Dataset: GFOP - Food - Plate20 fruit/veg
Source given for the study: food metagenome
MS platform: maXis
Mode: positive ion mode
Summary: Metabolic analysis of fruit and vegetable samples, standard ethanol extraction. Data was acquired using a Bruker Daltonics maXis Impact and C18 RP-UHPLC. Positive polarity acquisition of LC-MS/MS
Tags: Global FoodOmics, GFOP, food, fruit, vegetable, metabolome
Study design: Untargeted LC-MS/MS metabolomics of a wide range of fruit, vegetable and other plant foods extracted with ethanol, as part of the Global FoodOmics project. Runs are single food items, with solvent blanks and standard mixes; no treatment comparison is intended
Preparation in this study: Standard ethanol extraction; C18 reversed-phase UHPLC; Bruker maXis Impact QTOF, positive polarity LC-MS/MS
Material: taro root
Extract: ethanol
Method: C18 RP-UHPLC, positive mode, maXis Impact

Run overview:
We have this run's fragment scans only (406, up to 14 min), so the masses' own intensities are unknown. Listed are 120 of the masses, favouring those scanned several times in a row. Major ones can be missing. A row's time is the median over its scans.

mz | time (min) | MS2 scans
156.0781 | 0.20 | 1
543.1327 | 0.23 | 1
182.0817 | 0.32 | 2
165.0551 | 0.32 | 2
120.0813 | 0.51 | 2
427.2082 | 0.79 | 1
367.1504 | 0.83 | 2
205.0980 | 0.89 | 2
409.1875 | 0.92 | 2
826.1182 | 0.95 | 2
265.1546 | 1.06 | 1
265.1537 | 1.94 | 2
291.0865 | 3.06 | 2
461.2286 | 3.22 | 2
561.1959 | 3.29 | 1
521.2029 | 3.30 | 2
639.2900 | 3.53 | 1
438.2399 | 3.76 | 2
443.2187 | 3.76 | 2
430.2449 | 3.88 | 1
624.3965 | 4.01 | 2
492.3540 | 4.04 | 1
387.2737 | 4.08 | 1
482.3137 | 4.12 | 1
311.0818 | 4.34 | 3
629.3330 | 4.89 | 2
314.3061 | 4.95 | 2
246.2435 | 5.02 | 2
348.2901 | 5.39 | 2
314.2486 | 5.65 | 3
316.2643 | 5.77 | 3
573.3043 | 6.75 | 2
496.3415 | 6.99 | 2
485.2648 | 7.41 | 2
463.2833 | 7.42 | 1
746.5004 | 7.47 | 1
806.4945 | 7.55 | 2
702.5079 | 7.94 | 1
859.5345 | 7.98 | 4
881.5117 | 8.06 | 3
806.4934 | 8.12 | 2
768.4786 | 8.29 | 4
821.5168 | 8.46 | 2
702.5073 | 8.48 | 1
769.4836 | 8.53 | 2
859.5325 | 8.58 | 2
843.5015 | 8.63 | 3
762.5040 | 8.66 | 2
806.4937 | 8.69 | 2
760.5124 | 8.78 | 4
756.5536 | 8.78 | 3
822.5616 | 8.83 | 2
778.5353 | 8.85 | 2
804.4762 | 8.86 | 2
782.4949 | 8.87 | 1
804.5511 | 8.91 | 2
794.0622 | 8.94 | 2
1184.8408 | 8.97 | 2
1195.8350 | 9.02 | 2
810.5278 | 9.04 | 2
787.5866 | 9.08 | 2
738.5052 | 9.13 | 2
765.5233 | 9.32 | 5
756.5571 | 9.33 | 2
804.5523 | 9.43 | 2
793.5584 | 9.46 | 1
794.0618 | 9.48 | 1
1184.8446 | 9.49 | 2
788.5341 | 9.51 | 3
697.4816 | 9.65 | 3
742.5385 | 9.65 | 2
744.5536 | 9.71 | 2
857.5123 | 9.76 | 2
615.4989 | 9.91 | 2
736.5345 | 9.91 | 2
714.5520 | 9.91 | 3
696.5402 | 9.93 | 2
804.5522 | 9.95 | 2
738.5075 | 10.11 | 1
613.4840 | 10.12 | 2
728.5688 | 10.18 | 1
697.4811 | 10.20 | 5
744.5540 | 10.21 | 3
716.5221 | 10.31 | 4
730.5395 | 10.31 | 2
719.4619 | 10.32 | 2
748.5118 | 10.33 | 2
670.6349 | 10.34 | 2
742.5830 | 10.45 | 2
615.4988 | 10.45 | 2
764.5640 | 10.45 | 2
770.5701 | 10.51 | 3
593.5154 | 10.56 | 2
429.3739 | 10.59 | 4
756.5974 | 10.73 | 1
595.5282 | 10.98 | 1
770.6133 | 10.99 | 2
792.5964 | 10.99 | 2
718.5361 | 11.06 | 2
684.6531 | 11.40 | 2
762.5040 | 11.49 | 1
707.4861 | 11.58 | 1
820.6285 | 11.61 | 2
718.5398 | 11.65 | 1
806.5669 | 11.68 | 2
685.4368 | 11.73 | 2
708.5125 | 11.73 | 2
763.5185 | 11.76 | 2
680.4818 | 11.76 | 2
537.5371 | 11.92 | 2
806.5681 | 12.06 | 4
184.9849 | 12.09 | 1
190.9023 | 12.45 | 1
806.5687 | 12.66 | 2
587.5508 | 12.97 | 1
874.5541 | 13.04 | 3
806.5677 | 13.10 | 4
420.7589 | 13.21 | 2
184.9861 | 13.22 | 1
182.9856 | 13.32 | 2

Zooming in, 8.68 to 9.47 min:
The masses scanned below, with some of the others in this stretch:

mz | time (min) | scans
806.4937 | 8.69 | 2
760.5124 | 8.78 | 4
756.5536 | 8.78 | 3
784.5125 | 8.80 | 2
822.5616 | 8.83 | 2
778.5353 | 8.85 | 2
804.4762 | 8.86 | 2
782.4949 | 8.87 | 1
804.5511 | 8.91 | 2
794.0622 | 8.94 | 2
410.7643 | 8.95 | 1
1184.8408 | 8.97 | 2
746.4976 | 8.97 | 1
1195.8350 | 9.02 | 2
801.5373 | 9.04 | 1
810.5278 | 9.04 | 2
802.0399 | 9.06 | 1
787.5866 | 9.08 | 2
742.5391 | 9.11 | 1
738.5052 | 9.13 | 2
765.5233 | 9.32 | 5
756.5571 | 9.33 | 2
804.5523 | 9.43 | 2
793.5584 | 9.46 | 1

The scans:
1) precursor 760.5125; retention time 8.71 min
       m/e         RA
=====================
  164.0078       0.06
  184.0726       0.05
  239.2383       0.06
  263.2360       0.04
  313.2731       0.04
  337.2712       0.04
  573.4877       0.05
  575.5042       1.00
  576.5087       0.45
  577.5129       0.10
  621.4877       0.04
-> phosphatidylserine; PS 34:2; C40H74NO10P; [M+H]+.
Peak assignments:
m/z 239.2383 C16H31O+
m/z 263.2360 C18H31O+
m/z 313.2731 C19H37O3+
m/z 573.4877 C37H65O4+ (C3H10NO6P lost)
m/z 575.5042 C37H67O4+ (C3H8NO6P lost)
m/z 621.4877 C34H70O7P+ (C6H5NO3 lost)

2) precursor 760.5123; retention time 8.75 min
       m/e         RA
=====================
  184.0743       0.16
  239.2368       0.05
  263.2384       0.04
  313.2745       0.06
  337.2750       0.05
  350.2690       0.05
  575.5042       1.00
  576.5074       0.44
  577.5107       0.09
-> Level 3: PS 34:2 | C40H74NO10P | [M+H]+. Only the total of carbons and double bonds is known.
Peak assignments:
m/z 239.2368 C16H31O+
m/z 263.2384 C18H31O+
m/z 313.2745 C19H37O3+
m/z 337.2750 C21H37O3+
m/z 350.2690 C21H36NO3+
m/z 575.5042 C37H67O4+ (C3H8NO6P lost)

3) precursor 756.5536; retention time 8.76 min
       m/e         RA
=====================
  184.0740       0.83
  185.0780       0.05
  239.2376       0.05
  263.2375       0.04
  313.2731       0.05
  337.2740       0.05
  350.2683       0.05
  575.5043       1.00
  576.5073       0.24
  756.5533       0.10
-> [M+H]+ of PC 34:3, C42H78NO8P (rule-based lipid annotation). Only the total of carbons and double bonds is known.
Peak assignments:
m/z 184.0740 C5H15NO4P+
m/z 239.2376 C16H31O+
m/z 263.2375 C18H31O+
m/z 313.2731 C19H37O3+
m/z 337.2740 C21H37O3+
m/z 350.2683 C21H36NO3+
m/z 575.5043 C37H67O4+ (C5H12NO4P lost)
m/z 756.5533 C42H79NO8P+ (precursor)

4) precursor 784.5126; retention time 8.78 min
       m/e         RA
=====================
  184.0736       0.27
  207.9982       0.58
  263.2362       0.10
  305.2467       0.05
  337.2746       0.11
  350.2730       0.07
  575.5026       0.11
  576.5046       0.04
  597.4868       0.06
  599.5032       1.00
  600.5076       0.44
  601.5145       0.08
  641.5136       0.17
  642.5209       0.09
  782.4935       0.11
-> Fragments are those of a phosphatidylserine. Mass fits PS 36:4, C42H74NO10P, as [M+H]+.
Peak assignments:
m/z 263.2362 C18H31O+
m/z 305.2467 C20H33O2+
m/z 337.2746 C21H37O3+
m/z 575.5026 C37H67O4+
m/z 599.5032 C39H67O4+ (C3H8NO6P lost)
m/z 641.5136 C41H69O5+ (CH6NO5P lost)

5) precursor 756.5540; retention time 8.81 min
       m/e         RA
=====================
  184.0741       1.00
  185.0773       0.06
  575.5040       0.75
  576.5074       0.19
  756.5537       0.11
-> Lipid: PC 34:3 (C42H78NO8P, [M+H]+).
Peak assignments:
m/z 184.0741 C5H15NO4P+
m/z 575.5040 C37H67O4+ (C5H12NO4P lost)
m/z 756.5537 C42H79NO8P+ (precursor)

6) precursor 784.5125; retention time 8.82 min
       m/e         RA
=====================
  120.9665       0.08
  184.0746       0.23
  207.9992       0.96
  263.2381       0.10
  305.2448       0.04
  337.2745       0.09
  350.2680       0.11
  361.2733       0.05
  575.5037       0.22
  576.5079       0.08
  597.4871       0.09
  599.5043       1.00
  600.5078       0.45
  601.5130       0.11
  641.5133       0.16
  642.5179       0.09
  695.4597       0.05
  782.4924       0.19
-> Lipid: PS 36:4 (C42H74NO10P, [M+H]+). Sum composition; the individual chains are not resolved.
Peak assignments:
m/z 263.2381 C18H31O+
m/z 337.2745 C21H37O3+
m/z 361.2733 C23H37O3+
m/z 575.5037 C37H67O4+
m/z 599.5043 C39H67O4+ (C3H8NO6P lost)
m/z 641.5133 C41H69O5+ (CH6NO5P lost)

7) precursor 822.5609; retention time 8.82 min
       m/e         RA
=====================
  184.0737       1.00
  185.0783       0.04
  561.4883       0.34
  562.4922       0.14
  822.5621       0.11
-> Ion C46H81NO9P+, likely [M+H]+ of C46H80NO9P; structure open. (p = 0.79).
Peak assignments:
m/z 184.0737 C5H15NO4P+
m/z 561.4883 C36H65O4+
m/z 822.5621 C46H81NO9P+ (precursor)

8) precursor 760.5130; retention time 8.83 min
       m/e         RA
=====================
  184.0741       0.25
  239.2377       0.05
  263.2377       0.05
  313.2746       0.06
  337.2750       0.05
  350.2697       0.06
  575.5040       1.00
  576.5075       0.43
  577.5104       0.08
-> Fragments are those of a phosphatidylserine. Mass fits PS 34:2, C40H74NO10P, as [M+H]+.
Peak assignments:
m/z 239.2377 C16H31O+
m/z 263.2377 C18H31O+
m/z 313.2746 C19H37O3+
m/z 337.2750 C21H37O3+
m/z 350.2697 C21H36NO3+
m/z 575.5040 C37H67O4+ (C3H8NO6P lost)

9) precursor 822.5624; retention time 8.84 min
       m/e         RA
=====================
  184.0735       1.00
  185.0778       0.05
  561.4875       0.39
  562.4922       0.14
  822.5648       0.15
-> Likely the lipid PC 38:6;O (C46H80NO9P, [M+H]+). (p = 0.84).
Peak assignments:
m/z 184.0735 C5H15NO4P+
m/z 561.4875 C36H65O4+
m/z 822.5648 C46H81NO9P+ (precursor)

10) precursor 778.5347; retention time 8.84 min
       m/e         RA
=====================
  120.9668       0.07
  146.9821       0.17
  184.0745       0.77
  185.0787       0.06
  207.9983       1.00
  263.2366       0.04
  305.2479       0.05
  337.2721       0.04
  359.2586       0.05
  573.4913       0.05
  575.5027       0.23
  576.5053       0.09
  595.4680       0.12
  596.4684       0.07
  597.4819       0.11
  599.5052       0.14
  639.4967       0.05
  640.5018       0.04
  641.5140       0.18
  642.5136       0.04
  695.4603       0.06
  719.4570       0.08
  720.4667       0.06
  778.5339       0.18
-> Elutes with scan 3, and together they fit one molecule, C42H78NO8P, as [M+H]+ there and [M+Na]+ here. Likely the lipid PC 34:3 (C42H78NO8P, [M+Na]+). This ion alone may not settle the call. (p = 0.77).
Peak assignments:
m/z 146.9821 C2H5NaO4P+
m/z 207.9983 C3H8NNaO6P+
m/z 337.2721 C19H38NaO3+
m/z 695.4603 C37H69NaO8P+ (C5H9N lost)
m/z 778.5339 C42H78NNaO8P+ (precursor)

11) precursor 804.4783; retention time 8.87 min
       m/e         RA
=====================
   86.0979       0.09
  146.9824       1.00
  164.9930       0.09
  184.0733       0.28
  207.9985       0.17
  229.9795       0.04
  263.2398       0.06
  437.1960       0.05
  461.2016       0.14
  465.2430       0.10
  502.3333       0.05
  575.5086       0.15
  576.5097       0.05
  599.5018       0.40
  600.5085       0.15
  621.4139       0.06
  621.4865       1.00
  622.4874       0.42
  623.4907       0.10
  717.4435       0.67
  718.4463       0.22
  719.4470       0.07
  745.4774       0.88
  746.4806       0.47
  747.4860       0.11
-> Elutes with scan 1, and the two masses fit one molecule, C40H74NO10P, as [M+H]+ there and [M+2Na-H]+ here. Without that clue: A weak lead: PS 36:5, C42H72NO10P, [M+Na]+. (p = 0.56).
Peak assignments:
m/z 86.0979 C5H12N+
m/z 146.9824 C2H5NaO4P+
m/z 164.9930 C2H7NaO5P+
m/z 207.9985 C3H8NNaO6P+
m/z 263.2398 C18H31O+
m/z 465.2430 C25H38O6P+
m/z 745.4774 C41H71NaO8P+ (CHNO2 lost)

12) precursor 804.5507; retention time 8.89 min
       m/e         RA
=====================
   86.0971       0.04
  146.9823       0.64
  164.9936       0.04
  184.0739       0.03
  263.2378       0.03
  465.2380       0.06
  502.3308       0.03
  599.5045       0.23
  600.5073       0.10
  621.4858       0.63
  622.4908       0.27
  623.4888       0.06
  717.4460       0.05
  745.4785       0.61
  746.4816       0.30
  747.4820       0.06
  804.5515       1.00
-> A weak lead: PC 36:4, C44H80NO8P, [M+Na]+. (p = 0.59).
Peak assignments:
m/z 86.0971 C5H12N+
m/z 146.9823 C2H5NaO4P+
m/z 164.9936 C2H7NaO5P+
m/z 263.2378 C18H31O+
m/z 465.2380 C23H39NaO6P+
m/z 717.4460 C39H67NaO8P+ (C5H13N lost)
m/z 745.4785 C41H71NaO8P+ (C3H9N lost)
m/z 804.5515 C44H80NNaO8P+ (precursor)

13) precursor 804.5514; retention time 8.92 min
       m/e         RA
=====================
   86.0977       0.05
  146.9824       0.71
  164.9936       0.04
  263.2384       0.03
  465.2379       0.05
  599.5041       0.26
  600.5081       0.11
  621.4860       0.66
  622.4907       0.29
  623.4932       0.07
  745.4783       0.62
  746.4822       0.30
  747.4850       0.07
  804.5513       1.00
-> Composition C44H80NNaO8P+; not identified further. (p = 0.98).
Peak assignments:
m/z 86.0977 C5H12N+
m/z 146.9824 C2H5NaO4P+
m/z 164.9936 C2H7NaO5P+
m/z 263.2384 C18H31O+
m/z 465.2379 C23H39NaO6P+
m/z 745.4783 C41H71NaO8P+ (C3H9N lost)
m/z 804.5513 C44H80NNaO8P+ (precursor)

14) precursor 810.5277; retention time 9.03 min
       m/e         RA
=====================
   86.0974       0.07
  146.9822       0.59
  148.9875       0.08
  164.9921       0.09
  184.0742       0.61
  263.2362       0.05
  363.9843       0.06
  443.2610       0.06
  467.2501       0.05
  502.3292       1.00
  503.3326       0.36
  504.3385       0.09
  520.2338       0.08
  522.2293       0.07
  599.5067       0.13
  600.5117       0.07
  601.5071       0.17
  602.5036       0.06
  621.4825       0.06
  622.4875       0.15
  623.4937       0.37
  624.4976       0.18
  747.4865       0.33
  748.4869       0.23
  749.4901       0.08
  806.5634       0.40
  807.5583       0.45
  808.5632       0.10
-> Ion formula probably C42H78NNaO10P+. This ion alone may not settle the call. (p = 0.86).
Peak assignments:
m/z 86.0974 C5H12N+
m/z 146.9822 C2H5NaO4P+
m/z 164.9921 C2H7NaO5P+
m/z 748.4869 C40H72NNaO8P+ (C2H6O2 lost)

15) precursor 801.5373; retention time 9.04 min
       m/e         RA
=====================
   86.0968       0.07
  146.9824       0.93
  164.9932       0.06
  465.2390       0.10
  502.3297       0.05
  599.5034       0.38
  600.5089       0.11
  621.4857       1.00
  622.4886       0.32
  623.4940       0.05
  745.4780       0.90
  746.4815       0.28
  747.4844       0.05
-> Mass differences fit C4H8 to 745.4780. By mass alone: 86.0968 C5H12N+.

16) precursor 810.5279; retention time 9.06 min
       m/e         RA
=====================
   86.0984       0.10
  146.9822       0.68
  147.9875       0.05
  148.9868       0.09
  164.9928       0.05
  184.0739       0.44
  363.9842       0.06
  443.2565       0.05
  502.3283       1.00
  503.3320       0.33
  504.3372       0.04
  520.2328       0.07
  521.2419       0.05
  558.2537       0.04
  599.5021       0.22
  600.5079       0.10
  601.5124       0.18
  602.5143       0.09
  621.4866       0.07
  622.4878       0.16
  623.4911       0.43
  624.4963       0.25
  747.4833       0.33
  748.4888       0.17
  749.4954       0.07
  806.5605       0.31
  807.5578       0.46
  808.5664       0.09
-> Ion formula probably C42H78NNaO10P+. This ion alone may not settle the call. (p = 0.88).
Peak assignments:
m/z 146.9822 C2H5NaO4P+
m/z 164.9928 C2H7NaO5P+

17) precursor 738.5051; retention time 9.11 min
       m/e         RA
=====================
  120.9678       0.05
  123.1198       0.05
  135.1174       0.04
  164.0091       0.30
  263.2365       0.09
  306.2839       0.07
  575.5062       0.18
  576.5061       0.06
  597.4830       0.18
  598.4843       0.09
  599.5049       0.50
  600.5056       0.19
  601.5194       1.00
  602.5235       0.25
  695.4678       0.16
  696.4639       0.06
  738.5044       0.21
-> Ion C39H74NNaO8P+, likely [M+Na]+ of C39H74NO8P; structure open. (p = 0.83).
Peak assignments:
m/z 120.9678 C2H2O4P+
m/z 135.1174 C10H15+
m/z 164.0091 C2H8NNaO4P+
m/z 599.5049 C37H68NaO4+ (C2H6NO4P lost)
m/z 601.5194 C37H70NaO4+ (C2H4NO4P lost)
m/z 695.4678 C37H69NaO8P+ (C2H5N lost)
m/z 696.4639 C36H68NNaO8P+ (C3H6 lost)
m/z 738.5044 C39H74NNaO8P+ (precursor)

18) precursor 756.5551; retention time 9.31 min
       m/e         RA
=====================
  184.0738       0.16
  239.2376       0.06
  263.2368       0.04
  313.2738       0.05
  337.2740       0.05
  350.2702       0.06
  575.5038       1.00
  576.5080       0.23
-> Likely the lipid PC 34:3 (C42H78NO8P, [M+H]+). (p = 0.88).
Peak assignments:
m/z 184.0738 C5H15NO4P+
m/z 239.2376 C16H31O+
m/z 263.2368 C18H31O+
m/z 313.2738 C19H37O3+
m/z 337.2740 C21H37O3+
m/z 350.2702 C21H36NO3+
m/z 575.5038 C37H67O4+ (C5H12NO4P lost)

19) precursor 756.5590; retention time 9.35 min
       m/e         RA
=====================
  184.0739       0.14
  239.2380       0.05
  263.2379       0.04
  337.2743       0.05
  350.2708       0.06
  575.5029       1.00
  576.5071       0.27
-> Likely the lipid PC 34:3 (C42H78NO8P, [M+H]+). (p = 0.88).
Peak assignments:
m/z 184.0739 C5H15NO4P+
m/z 239.2380 C16H31O+
m/z 263.2379 C18H31O+
m/z 337.2743 C21H37O3+
m/z 350.2708 C21H36NO3+
m/z 575.5029 C37H67O4+ (C5H12NO4P lost)

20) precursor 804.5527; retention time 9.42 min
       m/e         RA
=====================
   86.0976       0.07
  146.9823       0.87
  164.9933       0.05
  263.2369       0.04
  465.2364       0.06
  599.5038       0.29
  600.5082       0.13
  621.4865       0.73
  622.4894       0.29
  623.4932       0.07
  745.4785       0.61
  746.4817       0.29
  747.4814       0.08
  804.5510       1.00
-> Composition C44H80NNaO8P+; not identified further. (p = 0.98).
Peak assignments:
m/z 86.0976 C5H12N+
m/z 146.9823 C2H5NaO4P+
m/z 164.9933 C2H7NaO5P+
m/z 745.4785 C41H71NaO8P+ (C3H9N lost)
m/z 804.5510 C44H80NNaO8P+ (precursor)

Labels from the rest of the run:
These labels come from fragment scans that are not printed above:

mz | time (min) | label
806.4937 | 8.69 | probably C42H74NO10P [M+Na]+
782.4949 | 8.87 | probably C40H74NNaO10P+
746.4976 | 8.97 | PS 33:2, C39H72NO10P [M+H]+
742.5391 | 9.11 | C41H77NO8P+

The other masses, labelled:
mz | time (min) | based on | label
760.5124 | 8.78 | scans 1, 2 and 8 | PS 34:2, C40H74NO10P [M+H]+
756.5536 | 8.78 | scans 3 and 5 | PC 34:3, C42H78NO8P [M+H]+
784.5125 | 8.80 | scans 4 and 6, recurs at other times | PS 36:4, C42H74NO10P [M+H]+ (perhaps background, or a peak's tail)
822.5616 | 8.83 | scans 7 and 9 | likely PC 38:6;O, C46H80NO9P [M+H]+
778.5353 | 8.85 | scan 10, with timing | probably [M+Na]+ of the molecule that gives 756.5536 (PC 34:3)
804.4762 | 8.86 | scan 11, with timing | tentatively PS 36:5, C42H72NO10P [M+Na]+, though it may just be [M+2Na-H]+ of the molecule that gives 760.5124 (PS 34:2)
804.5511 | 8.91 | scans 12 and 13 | tentatively PC 36:4, C44H80NO8P [M+Na]+
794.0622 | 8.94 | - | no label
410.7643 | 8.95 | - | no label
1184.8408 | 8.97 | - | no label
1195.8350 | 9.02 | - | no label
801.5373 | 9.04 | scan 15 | no label
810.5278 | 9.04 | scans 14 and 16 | tentatively C42H78NNaO10P+
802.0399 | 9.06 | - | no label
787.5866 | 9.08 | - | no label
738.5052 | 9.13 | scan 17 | probably C39H74NO8P [M+Na]+
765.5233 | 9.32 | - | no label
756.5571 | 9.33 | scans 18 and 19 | likely PC 34:3, C42H78NO8P [M+H]+
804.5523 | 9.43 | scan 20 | C44H80NNaO8P+
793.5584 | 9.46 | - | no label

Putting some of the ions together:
- At 8.78 min, 2 masses probably come from one molecule, PC 34:3 (C42H78NO8P): 756.5536 [M+H]+ and 778.5353 [M+Na]+.